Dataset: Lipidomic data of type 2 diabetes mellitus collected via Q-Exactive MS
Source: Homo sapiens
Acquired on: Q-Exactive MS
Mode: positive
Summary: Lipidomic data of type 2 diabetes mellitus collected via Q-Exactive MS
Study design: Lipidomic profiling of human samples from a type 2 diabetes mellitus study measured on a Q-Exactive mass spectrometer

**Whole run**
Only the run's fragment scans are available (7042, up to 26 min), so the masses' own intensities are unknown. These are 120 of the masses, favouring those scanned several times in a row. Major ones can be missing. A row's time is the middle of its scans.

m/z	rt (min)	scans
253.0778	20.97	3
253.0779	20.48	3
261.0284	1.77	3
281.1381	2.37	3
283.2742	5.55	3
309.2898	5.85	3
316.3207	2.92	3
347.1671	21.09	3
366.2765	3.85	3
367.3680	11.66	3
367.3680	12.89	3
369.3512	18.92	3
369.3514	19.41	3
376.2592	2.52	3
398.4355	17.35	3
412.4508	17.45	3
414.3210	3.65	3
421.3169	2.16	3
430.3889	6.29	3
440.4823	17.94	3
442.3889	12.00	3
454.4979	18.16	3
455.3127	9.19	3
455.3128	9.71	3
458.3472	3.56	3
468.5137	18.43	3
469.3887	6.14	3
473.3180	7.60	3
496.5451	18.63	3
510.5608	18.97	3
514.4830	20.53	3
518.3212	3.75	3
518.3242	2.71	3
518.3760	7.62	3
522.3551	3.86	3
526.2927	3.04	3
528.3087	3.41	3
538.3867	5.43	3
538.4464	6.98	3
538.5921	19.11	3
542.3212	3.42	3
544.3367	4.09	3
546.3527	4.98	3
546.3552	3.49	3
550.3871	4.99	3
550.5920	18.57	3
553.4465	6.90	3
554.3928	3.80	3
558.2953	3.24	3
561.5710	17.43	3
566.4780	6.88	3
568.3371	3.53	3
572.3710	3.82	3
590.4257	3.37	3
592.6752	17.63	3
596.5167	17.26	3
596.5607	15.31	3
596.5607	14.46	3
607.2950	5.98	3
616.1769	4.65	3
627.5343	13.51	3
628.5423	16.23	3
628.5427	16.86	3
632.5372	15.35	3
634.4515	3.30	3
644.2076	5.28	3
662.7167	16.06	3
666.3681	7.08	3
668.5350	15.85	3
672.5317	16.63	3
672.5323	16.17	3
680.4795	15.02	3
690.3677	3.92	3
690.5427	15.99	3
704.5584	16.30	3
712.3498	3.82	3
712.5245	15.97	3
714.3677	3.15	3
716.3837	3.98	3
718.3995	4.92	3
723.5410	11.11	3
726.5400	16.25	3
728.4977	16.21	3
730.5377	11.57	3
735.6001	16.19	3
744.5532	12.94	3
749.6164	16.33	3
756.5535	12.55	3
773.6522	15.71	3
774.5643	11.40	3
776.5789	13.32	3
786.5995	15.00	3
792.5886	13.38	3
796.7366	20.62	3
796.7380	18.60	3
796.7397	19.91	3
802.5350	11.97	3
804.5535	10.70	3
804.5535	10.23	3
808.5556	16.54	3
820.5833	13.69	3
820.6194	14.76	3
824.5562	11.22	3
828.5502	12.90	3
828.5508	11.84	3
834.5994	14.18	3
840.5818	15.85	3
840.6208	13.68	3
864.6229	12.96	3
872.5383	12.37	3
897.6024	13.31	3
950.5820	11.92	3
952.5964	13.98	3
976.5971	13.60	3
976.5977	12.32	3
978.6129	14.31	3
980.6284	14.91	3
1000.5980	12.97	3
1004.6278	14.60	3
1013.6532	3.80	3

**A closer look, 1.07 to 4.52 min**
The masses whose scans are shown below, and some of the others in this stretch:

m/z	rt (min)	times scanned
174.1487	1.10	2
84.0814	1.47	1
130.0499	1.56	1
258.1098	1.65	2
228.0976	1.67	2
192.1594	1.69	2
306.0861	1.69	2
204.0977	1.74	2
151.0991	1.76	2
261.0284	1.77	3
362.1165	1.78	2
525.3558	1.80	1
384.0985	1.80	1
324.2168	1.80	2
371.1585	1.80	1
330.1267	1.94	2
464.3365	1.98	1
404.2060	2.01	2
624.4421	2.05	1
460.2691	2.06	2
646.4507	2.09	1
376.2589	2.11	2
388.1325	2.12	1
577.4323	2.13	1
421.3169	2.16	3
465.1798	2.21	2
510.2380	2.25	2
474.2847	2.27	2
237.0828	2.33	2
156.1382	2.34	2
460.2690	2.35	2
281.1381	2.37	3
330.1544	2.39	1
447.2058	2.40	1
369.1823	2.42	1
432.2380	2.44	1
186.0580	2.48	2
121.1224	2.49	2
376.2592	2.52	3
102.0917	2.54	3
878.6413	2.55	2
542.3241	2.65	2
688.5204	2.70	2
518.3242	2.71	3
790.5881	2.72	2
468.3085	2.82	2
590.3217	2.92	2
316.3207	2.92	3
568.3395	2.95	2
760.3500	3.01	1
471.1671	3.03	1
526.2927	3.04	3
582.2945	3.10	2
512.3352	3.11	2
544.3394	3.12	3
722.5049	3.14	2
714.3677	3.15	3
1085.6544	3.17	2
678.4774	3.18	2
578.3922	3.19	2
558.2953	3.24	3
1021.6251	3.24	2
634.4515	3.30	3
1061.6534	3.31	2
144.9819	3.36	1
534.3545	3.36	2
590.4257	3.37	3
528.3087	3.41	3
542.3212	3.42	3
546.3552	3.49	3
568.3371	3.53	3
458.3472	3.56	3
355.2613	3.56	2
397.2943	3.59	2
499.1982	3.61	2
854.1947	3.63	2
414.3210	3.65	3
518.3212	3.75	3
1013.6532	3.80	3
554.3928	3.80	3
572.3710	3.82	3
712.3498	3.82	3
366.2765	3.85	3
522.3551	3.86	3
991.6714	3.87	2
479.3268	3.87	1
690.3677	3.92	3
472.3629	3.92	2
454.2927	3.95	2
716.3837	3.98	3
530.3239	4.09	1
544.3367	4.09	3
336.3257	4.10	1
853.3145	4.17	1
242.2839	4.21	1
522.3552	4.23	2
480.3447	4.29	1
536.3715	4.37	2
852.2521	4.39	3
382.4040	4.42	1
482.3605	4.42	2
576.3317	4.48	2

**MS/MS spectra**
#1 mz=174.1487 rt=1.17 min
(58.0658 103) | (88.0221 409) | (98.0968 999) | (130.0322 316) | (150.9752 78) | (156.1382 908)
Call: Ion formula C9H20NO2+; adduct and structure open.
Peak formulas, by exact mass:
58.0658 C3H8N+ loss of C6H12O2
98.0968 C6H12N+ loss of C3H8O2
156.1382 C9H18NO+ loss of H2O

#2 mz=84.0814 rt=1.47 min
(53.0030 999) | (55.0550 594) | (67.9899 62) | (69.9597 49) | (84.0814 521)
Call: Tentative composition C5H10N+.

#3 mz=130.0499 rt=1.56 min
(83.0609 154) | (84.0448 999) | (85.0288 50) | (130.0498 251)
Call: C5H8NO3+; most likely C5H7NO3 as [M+H]+. No structure assigned.
Ranked candidates:
Pyroglutamic acid, O=C1CCC(C(=O)O)N1 as [M+H]+, p=0.36
3,4-dihydro-2H-1,4-oxazine-3-carboxylic acid, O=C(O)C1COC=CN1 as [M+H]+, p=0.06
4-hydroxy-2,3-dihydro-1H-pyrrole-2-carboxylic acid, O=C(O)C1CC(O)=CN1 as [M+H]+, p=0.05
glutamic acid, NC(CCC(=O)O)C(=O)O as [M+H-H2O]+, p=0.05
other, p=0.48
Peak formulas, by exact mass:
84.0448 C4H6NO+ loss of CH2O2
85.0288 C4H5O2+ loss of CH3NO
130.0498 C5H8NO3+ (precursor)

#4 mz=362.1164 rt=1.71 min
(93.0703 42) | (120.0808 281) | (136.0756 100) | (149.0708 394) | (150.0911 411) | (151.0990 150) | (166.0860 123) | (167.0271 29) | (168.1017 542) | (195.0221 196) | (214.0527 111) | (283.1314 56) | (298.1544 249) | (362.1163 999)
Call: C17H19N3O4S, seen as [M+H]+; assigned to Omeprazole sulfone, COc1ccc2nc(S(=O)(=O)Cc3ncc(C)c(OC)c3C)[nH]c2c1. Class: Benzimidazoles.
Ranked candidates for C17H19N3O4S [M+H]+:
Omeprazole sulfone, COc1ccc2nc(S(=O)(=O)Cc3ncc(C)c(OC)c3C)[nH]c2c1, p=0.95
other, p=0.05
Peak formulas, by exact mass:
93.0703 C7H9+
120.0808 C8H10N+
136.0756 C8H10NO+ (*c1ncc(C)c(OC)c1C)
149.0708 C8H9N2O+ (*c1nc2ccc(OC)cc2[nH]1)
150.0911 C9H12NO+ (*Cc1ncc(C)c(OC)c1C)
151.0990 C9H13NO+•
166.0860 C9H12NO2+ loss of C8H8N2O2S
167.0271 C7H7N2OS+ loss of C10H13NO3
168.1017 C9H14NO2+ loss of C8H6N2O2S
195.0221 C8H7N2O2S+ loss of C9H13NO2
283.1314 C16H17N3O2+•
362.1163 C17H20N3O4S+ (precursor)

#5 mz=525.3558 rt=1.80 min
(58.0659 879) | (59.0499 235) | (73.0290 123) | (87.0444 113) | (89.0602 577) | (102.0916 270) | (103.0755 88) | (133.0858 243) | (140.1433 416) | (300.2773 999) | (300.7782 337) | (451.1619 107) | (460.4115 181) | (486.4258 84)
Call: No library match. Formula: undetermined. Low-mass fragments fit 140.1433 C9H18N+, 133.0858 C6H13O3+, 103.0755 C5H11O2+, 102.0916 C5H12NO+, 89.0602 C4H9O2+, 87.0444 C4H7O2+, 73.0290 C3H5O2+. Commonly read as 133.0858 (polyethylene glycol unit), 89.0602 (polyethylene glycol unit), though other structures fit.

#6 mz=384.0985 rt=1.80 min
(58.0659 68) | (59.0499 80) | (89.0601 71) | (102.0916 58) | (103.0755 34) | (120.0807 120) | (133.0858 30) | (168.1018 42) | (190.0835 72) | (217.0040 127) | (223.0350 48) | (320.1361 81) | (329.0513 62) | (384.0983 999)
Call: Appears at about the same time as scan 4, and together they fit one molecule, C17H19N3O4S, as [M+H]+ there and [M+Na]+ here. Tentatively Omeprazole sulfone, COc1ccc2nc(S(=O)(=O)Cc3ncc(C)c(OC)c3C)[nH]c2c1 (C17H19N3O4S, [M+Na]+).
Ranked candidates for C17H19N3O4S [M+Na]+:
Omeprazole sulfone, COc1ccc2nc(S(=O)(=O)Cc3ncc(C)c(OC)c3C)[nH]c2c1, p=0.56
other, p=0.44
Peak formulas, by exact mass:
58.0659 C3H8N+
59.0499 C3H7O+
102.0916 C5H12NO+
103.0755 C5H11O2+
120.0807 C8H10N+
168.1018 C9H14NO2+
217.0040 C8H6N2NaO2S+ loss of C9H13NO2
223.0350 C10H6N3NaO2+•
384.0983 C17H19N3NaO4S+ (precursor)

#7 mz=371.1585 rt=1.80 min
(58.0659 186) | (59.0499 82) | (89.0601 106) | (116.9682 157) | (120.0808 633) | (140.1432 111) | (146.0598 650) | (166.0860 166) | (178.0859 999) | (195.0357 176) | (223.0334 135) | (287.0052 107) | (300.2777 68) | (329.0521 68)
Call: Likely COC(=O)NC(Cc1ccccc1)C(=O)NC(Cc1ccccc1)C(=O)O or a close isomer (C20H22N2O5, [M+H]+). Class: Carboxylic acids and derivatives.
Peak formulas, by exact mass:
58.0659 C3H8N+
59.0499 C3H7O+
120.0808 C8H10N+
146.0598 C9H8NO+
166.0860 C9H12NO2+
178.0859 C10H12NO2+ loss of C10H11NO3

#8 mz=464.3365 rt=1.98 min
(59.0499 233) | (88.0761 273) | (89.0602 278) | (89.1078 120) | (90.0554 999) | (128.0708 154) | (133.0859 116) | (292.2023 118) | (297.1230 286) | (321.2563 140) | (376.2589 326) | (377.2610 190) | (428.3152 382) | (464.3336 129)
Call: Tentatively Alanine conjugated chenodeoxycholic acid, CC(NC(=O)CCC(C)C1CCC2C3C(O)CC4CC(O)CCC4(C)C3CCC12C)C(=O)O or a related isomer (C27H45NO5, [M+H]+). Class: Steroids and steroid derivatives.
Peak formulas, by exact mass:
59.0499 C3H7O+
88.0761 C4H10NO+
90.0554 C3H8NO2+
128.0708 C6H10NO2+
464.3336 C27H46NO5+ (precursor)

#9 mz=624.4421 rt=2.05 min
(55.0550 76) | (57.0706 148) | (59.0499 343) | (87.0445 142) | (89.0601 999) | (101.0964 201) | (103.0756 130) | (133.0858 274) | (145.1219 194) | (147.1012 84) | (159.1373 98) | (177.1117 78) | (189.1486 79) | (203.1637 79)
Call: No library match. Formula: undetermined. Low-mass fragments fit 133.0858 C6H13O3+, 103.0756 C5H11O2+, 101.0964 C6H13O+, 89.0601 C4H9O2+, 87.0445 C4H7O2+. Commonly read as 133.0858 (polyethylene glycol unit), 89.0601 (polyethylene glycol unit), though other structures fit.

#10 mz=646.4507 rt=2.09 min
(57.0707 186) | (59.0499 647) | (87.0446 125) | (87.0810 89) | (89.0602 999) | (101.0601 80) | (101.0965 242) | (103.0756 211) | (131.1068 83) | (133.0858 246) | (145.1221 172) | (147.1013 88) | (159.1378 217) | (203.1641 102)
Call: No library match. Formula: undetermined. Low-mass fragments fit 133.0858 C6H13O3+, 131.1068 C7H15O2+, 103.0756 C5H11O2+, 101.0965 C6H13O+, 101.0601 C5H9O2+, 89.0602 C4H9O2+, 87.0810 C5H11O+, 87.0446 C4H7O2+. Commonly read as 133.0858 (polyethylene glycol unit), 89.0602 (polyethylene glycol unit), though other structures fit.

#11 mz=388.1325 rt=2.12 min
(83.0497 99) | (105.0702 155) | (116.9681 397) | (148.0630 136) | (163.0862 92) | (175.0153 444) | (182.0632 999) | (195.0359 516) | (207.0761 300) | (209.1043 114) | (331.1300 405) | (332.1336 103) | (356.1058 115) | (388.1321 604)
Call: Tentative composition C19H22N3O4S+.
Peak formulas, by exact mass:
83.0497 C5H7O+
105.0702 C8H9+
148.0630 C8H8N2O+•
163.0862 C9H11N2O+
182.0632 C9H12NOS+
195.0359 C9H9NO2S+•
207.0761 C10H11N2O3+ loss of C9H11NOS
209.1043 C11H15NO3+•
388.1321 C19H22N3O4S+ (precursor)

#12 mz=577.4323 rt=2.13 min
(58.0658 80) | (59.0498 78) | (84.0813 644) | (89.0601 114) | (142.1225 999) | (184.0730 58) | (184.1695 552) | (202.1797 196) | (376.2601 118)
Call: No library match. Formula: undetermined. Low-mass fragments fit 142.1225 C8H16NO+, 89.0601 C4H9O2+, 84.0813 C5H10N+, 59.0498 C3H7O+. Commonly read as 84.0813 (lysine or pipecolate immonium), though other structures fit.

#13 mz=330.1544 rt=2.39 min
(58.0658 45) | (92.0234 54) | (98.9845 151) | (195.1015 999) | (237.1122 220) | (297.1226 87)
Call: C15H24NO7+; most likely C15H20O7 as [M+NH4]+. No structure assigned.
Peak formulas, by exact mass:
195.1015 C11H15O3+ loss of C4H9NO4
237.1122 C13H17O4+ loss of C2H7NO3

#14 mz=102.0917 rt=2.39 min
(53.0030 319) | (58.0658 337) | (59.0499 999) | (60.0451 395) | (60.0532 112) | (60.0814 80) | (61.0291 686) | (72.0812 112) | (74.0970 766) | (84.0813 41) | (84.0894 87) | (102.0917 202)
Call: Tentative composition C5H12NO+.
Peak formulas, by exact mass:
58.0658 C3H8N+ loss of C2H4O
59.0499 C3H7O+ loss of C2H5N
60.0451 C2H6NO+ loss of C3H6
60.0814 C3H10N+ loss of C2H2O
72.0812 C4H10N+ loss of CH2O
74.0970 C4H12N+ loss of CO
84.0813 C5H10N+ loss of H2O
102.0917 C5H12NO+ (precursor)

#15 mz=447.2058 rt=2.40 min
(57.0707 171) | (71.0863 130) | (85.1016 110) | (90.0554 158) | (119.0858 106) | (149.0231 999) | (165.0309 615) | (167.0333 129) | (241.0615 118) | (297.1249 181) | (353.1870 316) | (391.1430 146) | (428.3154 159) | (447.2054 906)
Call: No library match. Formula: undetermined. Low-mass fragments fit 119.0858 C9H11+, 90.0554 C3H8NO2+, 85.1016 C6H13+.

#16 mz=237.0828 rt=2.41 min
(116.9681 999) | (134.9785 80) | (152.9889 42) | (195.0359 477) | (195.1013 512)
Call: Reads as inorganic or metal-containing ion.

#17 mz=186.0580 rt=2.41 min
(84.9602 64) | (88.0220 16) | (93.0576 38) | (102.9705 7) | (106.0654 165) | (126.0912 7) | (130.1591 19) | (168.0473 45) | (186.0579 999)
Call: Tentative composition C8H12NO2S+.
Peak formulas, by exact mass:
88.0220 C3H6NS+ loss of C5H6O2
93.0576 C6H7N+•
106.0654 C7H8N+ loss of CH4O2S
126.0912 C7H12NO+ loss of COS
168.0473 C8H10NOS+ loss of H2O
186.0579 C8H12NO2S+ (precursor)

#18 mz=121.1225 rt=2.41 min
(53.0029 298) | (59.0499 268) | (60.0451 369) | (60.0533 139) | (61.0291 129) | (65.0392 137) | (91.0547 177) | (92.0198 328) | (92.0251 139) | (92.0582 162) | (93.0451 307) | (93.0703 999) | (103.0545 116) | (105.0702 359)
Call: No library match. Formula: undetermined.

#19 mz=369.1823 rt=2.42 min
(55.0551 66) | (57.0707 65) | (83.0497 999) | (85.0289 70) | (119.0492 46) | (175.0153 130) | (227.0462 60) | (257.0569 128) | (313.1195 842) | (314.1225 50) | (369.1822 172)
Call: Tentative composition C21H25N2O4+.
Peak formulas, by exact mass:
55.0551 C4H7+
57.0707 C4H9+
83.0497 C5H7O+
85.0289 C4H5O2+
119.0492 C8H7O+
227.0462 C12H7N2O3+ loss of C9H18O
257.0569 C13H9N2O4+ loss of C8H16
313.1195 C17H17N2O4+ loss of C4H8
369.1822 C21H25N2O4+ (precursor)

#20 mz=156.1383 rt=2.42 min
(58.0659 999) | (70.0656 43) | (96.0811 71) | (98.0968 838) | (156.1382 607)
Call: Tentatively Triacetonamine, CC1(C)CC(=O)CC(C)(C)N1 (C9H17NO, [M+H]+).
Ranked candidates for C9H17NO [M+H]+:
Triacetonamine, CC1(C)CC(=O)CC(C)(C)N1, p=0.66
other, p=0.34
Peak formulas, by exact mass:
58.0659 C3H8N+ loss of C6H10O
70.0656 C4H8N+ loss of C5H10O
96.0811 C6H10N+ loss of C3H8O
98.0968 C6H12N+ loss of C3H6O
156.1382 C9H18NO+ (precursor)

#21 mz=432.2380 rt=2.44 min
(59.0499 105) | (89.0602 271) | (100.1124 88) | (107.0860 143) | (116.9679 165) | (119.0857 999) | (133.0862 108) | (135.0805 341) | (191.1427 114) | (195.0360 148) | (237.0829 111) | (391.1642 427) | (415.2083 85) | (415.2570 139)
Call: Tentative composition C24H34NO6+.
Peak formulas, by exact mass:
59.0499 C3H7O+
100.1124 C6H14N+
107.0860 C8H11+
119.0857 C9H11+
135.0805 C9H11O+
191.1427 C13H19O+

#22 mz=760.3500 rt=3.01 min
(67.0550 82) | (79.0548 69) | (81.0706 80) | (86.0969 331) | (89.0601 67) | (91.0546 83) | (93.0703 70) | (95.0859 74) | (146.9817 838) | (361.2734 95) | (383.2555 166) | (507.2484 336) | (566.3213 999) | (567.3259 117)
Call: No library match. Formula: undetermined. Low-mass fragments fit 95.0859 C7H11+, 93.0703 C7H9+, 91.0546 C7H7+, 89.0601 C4H9O2+, 86.0969 C5H12N+, 81.0706 C6H9+, 79.0548 C6H7+.

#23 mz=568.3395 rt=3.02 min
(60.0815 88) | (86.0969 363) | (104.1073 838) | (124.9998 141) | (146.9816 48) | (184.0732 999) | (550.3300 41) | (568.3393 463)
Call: Tentatively the lipid LPC 22:6 (C30H50NO7P, [M+H]+).
Peak formulas, by exact mass:
60.0815 C3H10N+
86.0969 C5H12N+
104.1073 C5H14NO+
124.9998 C2H6O4P+
184.0732 C5H15NO4P+
550.3300 C30H49NO6P+ loss of H2O
568.3393 C30H51NO7P+ (precursor)

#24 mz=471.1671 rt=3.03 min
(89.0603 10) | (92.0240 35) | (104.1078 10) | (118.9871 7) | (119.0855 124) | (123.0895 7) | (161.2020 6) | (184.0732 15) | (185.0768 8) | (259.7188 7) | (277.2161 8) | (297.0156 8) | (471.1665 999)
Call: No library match. Formula: undetermined. Low-mass fragments fit 119.0855 C9H11+, 92.0240 C4H2N3+, 89.0603 C4H9O2+.

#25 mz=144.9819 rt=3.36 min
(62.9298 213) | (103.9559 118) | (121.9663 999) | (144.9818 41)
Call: Reads as inorganic or metal-containing ion.

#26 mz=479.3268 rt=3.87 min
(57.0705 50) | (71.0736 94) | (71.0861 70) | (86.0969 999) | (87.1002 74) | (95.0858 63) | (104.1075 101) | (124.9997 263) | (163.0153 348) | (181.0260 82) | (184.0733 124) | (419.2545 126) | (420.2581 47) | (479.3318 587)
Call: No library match. Formula: undetermined. Low-mass fragments fit 104.1075 C5H14NO+, 95.0858 C7H11+, 86.0969 C5H12N+, 71.0861 C5H11+.

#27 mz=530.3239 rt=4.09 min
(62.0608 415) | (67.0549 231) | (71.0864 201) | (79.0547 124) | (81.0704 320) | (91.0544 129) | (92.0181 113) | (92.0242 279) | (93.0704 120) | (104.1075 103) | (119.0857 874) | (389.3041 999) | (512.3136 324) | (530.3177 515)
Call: LPE 22:4, C27H48NO7P, [M+H]+; lysophosphatidylethanolamine by its class-specific fragments.
Peak formulas, by exact mass:
62.0608 C2H8NO+
67.0549 C5H7+
71.0864 C5H11+
79.0547 C6H7+
81.0704 C6H9+
91.0544 C7H7+
93.0704 C7H9+
119.0857 C9H11+
512.3136 C27H47NO6P+ loss of H2O

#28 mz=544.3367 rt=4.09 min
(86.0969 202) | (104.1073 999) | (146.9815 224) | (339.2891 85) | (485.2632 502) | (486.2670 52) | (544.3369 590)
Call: [M+Na]+ of LPC 18:1, C26H52NO7P; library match, given at the level the spectrum supports. Belongs to lysophosphatidylcholine.
Peak formulas, by exact mass:
86.0969 C5H12N+
104.1073 C5H14NO+
146.9815 C2H5NaO4P+
339.2891 C21H39O3+
544.3369 C26H52NNaO7P+ (precursor)

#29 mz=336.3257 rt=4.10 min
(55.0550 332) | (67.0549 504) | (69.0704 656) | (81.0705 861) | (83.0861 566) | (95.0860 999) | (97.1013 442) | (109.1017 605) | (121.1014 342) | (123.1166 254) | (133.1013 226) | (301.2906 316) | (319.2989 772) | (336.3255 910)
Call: Ion formula C22H42NO+; adduct and structure open.
Peak formulas, by exact mass:
55.0550 C4H7+
67.0549 C5H7+
69.0704 C5H9+
81.0705 C6H9+
83.0861 C6H11+
95.0860 C7H11+
97.1013 C7H13+
109.1017 C8H13+
121.1014 C9H13+
123.1166 C9H15+
133.1013 C10H13+
301.2906 C22H37+ loss of H2O + NH3
336.3255 C22H42NO+ (precursor)

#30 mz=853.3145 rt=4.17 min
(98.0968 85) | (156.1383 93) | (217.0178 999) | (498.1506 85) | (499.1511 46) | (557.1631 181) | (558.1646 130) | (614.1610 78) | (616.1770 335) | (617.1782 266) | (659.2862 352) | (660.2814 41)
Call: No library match. Formula: undetermined. Low-mass fragments fit 156.1383 C9H18NO+, 98.0968 C6H12N+.

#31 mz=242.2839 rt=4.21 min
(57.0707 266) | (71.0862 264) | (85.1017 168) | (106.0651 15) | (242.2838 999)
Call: Ion formula C16H36N+; adduct and structure open. Class: Organonitrogen compounds.
Peak formulas, by exact mass:
57.0707 C4H9+ loss of C12H27N
71.0862 C5H11+ loss of C11H25N
85.1017 C6H13+ loss of C10H23N
242.2838 C16H36N+ (precursor)

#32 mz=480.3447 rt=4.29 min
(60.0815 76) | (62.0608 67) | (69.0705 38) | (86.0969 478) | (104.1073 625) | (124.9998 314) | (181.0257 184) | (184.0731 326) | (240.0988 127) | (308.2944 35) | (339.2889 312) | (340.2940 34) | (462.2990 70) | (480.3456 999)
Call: C24H51NO6P+; most likely C24H50NO6P as [M+H]+. No structure assigned. Class: Glycerophospholipids.
Peak formulas, by exact mass:
60.0815 C3H10N+
62.0608 C2H8NO+
69.0705 C5H9+
86.0969 C5H12N+
104.1073 C5H14NO+
124.9998 C2H6O4P+
181.0257 C5H10O5P+
184.0731 C5H15NO4P+
480.3456 C24H51NO6P+ (precursor)

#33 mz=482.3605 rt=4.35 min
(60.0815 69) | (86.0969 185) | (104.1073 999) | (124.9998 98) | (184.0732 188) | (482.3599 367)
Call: Lipid LPC O-16:0 (C24H52NO6P, [M+H]+), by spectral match. Branching and the place of the chain on the backbone are not determined. Class: ether lysophosphatidylcholine.
Peak formulas, by exact mass:
60.0815 C3H10N+
86.0969 C5H12N+
104.1073 C5H14NO+
124.9998 C2H6O4P+
184.0732 C5H15NO4P+
482.3599 C24H53NO6P+ (precursor)

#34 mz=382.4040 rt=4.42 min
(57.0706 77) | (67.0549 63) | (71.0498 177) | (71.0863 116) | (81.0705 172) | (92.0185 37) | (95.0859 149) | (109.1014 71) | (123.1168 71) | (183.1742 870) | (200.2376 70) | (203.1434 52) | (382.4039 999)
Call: Ion formula C25H52NO+; adduct and structure open.
Peak formulas, by exact mass:
57.0706 C4H9+
67.0549 C5H7+
71.0498 C4H7O+
71.0863 C5H11+
81.0705 C6H9+
95.0859 C7H11+
109.1014 C8H13+
123.1168 C9H15+
183.1742 C12H23O+ loss of C13H29N
200.2376 C13H30N+ loss of C12H22O
382.4039 C25H52NO+ (precursor)

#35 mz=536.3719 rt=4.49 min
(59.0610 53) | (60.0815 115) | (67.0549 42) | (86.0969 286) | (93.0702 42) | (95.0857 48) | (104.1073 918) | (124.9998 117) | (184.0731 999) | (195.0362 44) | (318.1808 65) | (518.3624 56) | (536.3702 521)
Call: Fragments are those of a lysophosphatidylcholine. Mass fits LPC 19:1, C27H54NO7P, as [M+H]+. Double-bond position and branching are not determined.
Peak formulas, by exact mass:
60.0815 C3H10N+
67.0549 C5H7+
86.0969 C5H12N+
93.0702 C7H9+
95.0857 C7H11+
104.1073 C5H14NO+
124.9998 C2H6O4P+
184.0731 C5H15NO4P+
518.3624 C27H53NO6P+ loss of H2O
536.3702 C27H55NO7P+ (precursor)

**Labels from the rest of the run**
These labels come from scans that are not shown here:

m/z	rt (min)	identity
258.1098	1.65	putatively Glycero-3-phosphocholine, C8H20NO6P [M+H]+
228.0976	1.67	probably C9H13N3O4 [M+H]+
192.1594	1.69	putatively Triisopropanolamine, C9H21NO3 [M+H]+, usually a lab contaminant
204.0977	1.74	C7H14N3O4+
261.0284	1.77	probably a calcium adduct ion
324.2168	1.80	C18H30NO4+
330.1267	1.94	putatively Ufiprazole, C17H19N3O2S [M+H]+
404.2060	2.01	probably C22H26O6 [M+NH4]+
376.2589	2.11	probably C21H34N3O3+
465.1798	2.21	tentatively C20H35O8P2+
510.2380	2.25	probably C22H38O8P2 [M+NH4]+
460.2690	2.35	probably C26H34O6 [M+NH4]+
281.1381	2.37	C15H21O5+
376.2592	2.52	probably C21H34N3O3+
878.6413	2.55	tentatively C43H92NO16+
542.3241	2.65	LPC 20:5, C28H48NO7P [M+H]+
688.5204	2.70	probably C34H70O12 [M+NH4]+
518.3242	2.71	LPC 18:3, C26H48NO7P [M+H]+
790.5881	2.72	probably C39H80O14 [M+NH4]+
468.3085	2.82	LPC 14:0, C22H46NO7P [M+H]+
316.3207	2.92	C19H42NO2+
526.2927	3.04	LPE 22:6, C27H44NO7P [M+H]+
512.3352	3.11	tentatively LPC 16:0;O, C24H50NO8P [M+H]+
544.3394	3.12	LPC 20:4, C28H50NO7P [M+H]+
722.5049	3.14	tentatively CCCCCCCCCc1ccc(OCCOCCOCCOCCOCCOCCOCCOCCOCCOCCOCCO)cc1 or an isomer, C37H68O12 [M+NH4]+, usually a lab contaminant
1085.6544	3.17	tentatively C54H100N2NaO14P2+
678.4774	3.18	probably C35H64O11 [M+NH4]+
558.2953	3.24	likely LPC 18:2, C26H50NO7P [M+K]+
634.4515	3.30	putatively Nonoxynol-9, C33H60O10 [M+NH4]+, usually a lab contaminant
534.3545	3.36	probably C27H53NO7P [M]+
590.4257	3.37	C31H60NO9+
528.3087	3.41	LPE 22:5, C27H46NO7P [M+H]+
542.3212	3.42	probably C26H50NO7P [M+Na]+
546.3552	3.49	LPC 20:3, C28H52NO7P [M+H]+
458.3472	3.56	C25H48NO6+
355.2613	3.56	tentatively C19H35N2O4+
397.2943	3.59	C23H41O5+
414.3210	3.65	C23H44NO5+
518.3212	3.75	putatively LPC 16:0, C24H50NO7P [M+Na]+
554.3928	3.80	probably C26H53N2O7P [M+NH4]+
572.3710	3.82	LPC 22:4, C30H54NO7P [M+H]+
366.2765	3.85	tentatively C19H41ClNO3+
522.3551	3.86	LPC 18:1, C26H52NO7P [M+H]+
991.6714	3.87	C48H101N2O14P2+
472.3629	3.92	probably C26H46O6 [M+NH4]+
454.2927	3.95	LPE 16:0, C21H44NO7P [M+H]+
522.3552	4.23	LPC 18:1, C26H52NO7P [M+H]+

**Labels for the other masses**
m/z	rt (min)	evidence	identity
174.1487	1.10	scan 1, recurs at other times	C9H20NO2+ (perhaps background, or a peak's tail)
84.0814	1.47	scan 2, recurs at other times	tentatively C5H10N+ (perhaps background, or a peak's tail)
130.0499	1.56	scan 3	probably C5H7NO3 [M+H]+
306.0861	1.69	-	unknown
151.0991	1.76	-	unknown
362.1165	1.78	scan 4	Omeprazole sulfone, C17H19N3O4S [M+H]+
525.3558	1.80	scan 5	unknown
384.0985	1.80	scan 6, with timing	probably [M+Na]+ of the molecule that gives 362.1165 (Omeprazole sulfone)
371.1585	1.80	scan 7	likely COC(=O)NC(Cc1ccccc1)C(=O)NC(Cc1ccccc1)C(=O)O or an isomer, C20H22N2O5 [M+H]+
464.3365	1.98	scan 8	tentatively Alanine conjugated chenodeoxycholic acid or an isomer, C27H45NO5 [M+H]+
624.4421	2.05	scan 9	unknown
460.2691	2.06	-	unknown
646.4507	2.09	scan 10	unknown
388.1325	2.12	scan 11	tentatively C19H22N3O4S+
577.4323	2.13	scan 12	unknown
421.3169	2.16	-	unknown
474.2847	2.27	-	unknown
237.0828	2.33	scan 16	probably an inorganic or metal-containing ion
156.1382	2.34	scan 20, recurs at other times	tentatively Triacetonamine, C9H17NO [M+H]+, usually a lab contaminant (perhaps background, or a peak's tail)
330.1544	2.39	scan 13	probably C15H20O7 [M+NH4]+
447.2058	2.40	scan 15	unknown
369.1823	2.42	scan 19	tentatively C21H25N2O4+
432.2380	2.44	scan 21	tentatively C24H34NO6+
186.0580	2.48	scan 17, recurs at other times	tentatively C8H12NO2S+ (perhaps background, or a peak's tail)
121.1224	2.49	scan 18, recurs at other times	unknown (perhaps background, or a peak's tail)
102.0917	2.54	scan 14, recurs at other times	tentatively C5H12NO+ (perhaps background, or a peak's tail)
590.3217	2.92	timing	probably [M+Na]+ of the molecule that gives 568.3395 (tentatively LPC 22:6)
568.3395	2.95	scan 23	tentatively LPC 22:6, C30H50NO7P [M+H]+
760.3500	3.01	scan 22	unknown
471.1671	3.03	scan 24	unknown
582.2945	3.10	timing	probably [M+K]+ of the molecule that gives 544.3394 (LPC 20:4)
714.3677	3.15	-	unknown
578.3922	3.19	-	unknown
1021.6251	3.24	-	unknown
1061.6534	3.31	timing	probably [2M+Na]+ of the molecule that gives 558.2953 (likely LPC 18:2)
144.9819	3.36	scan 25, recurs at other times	probably an inorganic or metal-containing ion (perhaps background, or a peak's tail)
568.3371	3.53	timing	probably [M+Na]+ of the molecule that gives 546.3552 (LPC 20:3)
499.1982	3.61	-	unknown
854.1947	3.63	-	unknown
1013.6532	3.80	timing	probably [2M+Na]+ of the molecule that gives 518.3212 (putatively LPC 16:0)
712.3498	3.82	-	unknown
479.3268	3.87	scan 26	unknown
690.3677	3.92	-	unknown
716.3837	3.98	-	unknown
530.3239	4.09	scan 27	LPE 22:4, C27H48NO7P [M+H]+
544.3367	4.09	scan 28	putatively LPC 18:1, C26H52NO7P [M+Na]+
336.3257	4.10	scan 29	C22H42NO+
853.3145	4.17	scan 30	unknown
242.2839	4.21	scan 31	C16H36N+
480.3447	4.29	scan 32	probably C24H50NO6P [M+H]+
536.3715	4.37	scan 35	LPC 19:1, C27H54NO7P [M+H]+
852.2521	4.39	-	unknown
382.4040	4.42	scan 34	C25H52NO+
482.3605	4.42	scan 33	putatively LPC O-16:0, C24H52NO6P [M+H]+
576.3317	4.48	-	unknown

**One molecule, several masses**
- At 1.78 min, 2 masses probably come from one molecule, Omeprazole sulfone (C17H19N3O4S): 362.1165 [M+H]+ and 384.0985 [M+Na]+.
- At 2.95 min, 2 masses probably come from one molecule, tentatively LPC 22:6 (C30H50NO7P): 568.3395 [M+H]+ and 590.3217 [M+Na]+.
- At 3.12 min, 2 masses probably come from one molecule, LPC 20:4 (C28H50NO7P): 544.3394 [M+H]+ and 582.2945 [M+K]+.
- At 3.24 min, 2 masses probably come from one molecule, likely LPC 18:2 (C26H50NO7P): 558.2953 [M+K]+ and 1061.6534 [2M+Na]+.
- At 3.49 min, 2 masses probably come from one molecule, LPC 20:3 (C28H52NO7P): 546.3552 [M+H]+ and 568.3371 [M+Na]+.
- At 3.75 min, 2 masses probably come from one molecule, putatively LPC 16:0 (C24H50NO7P): 518.3212 [M+Na]+ and 1013.6532 [2M+Na]+.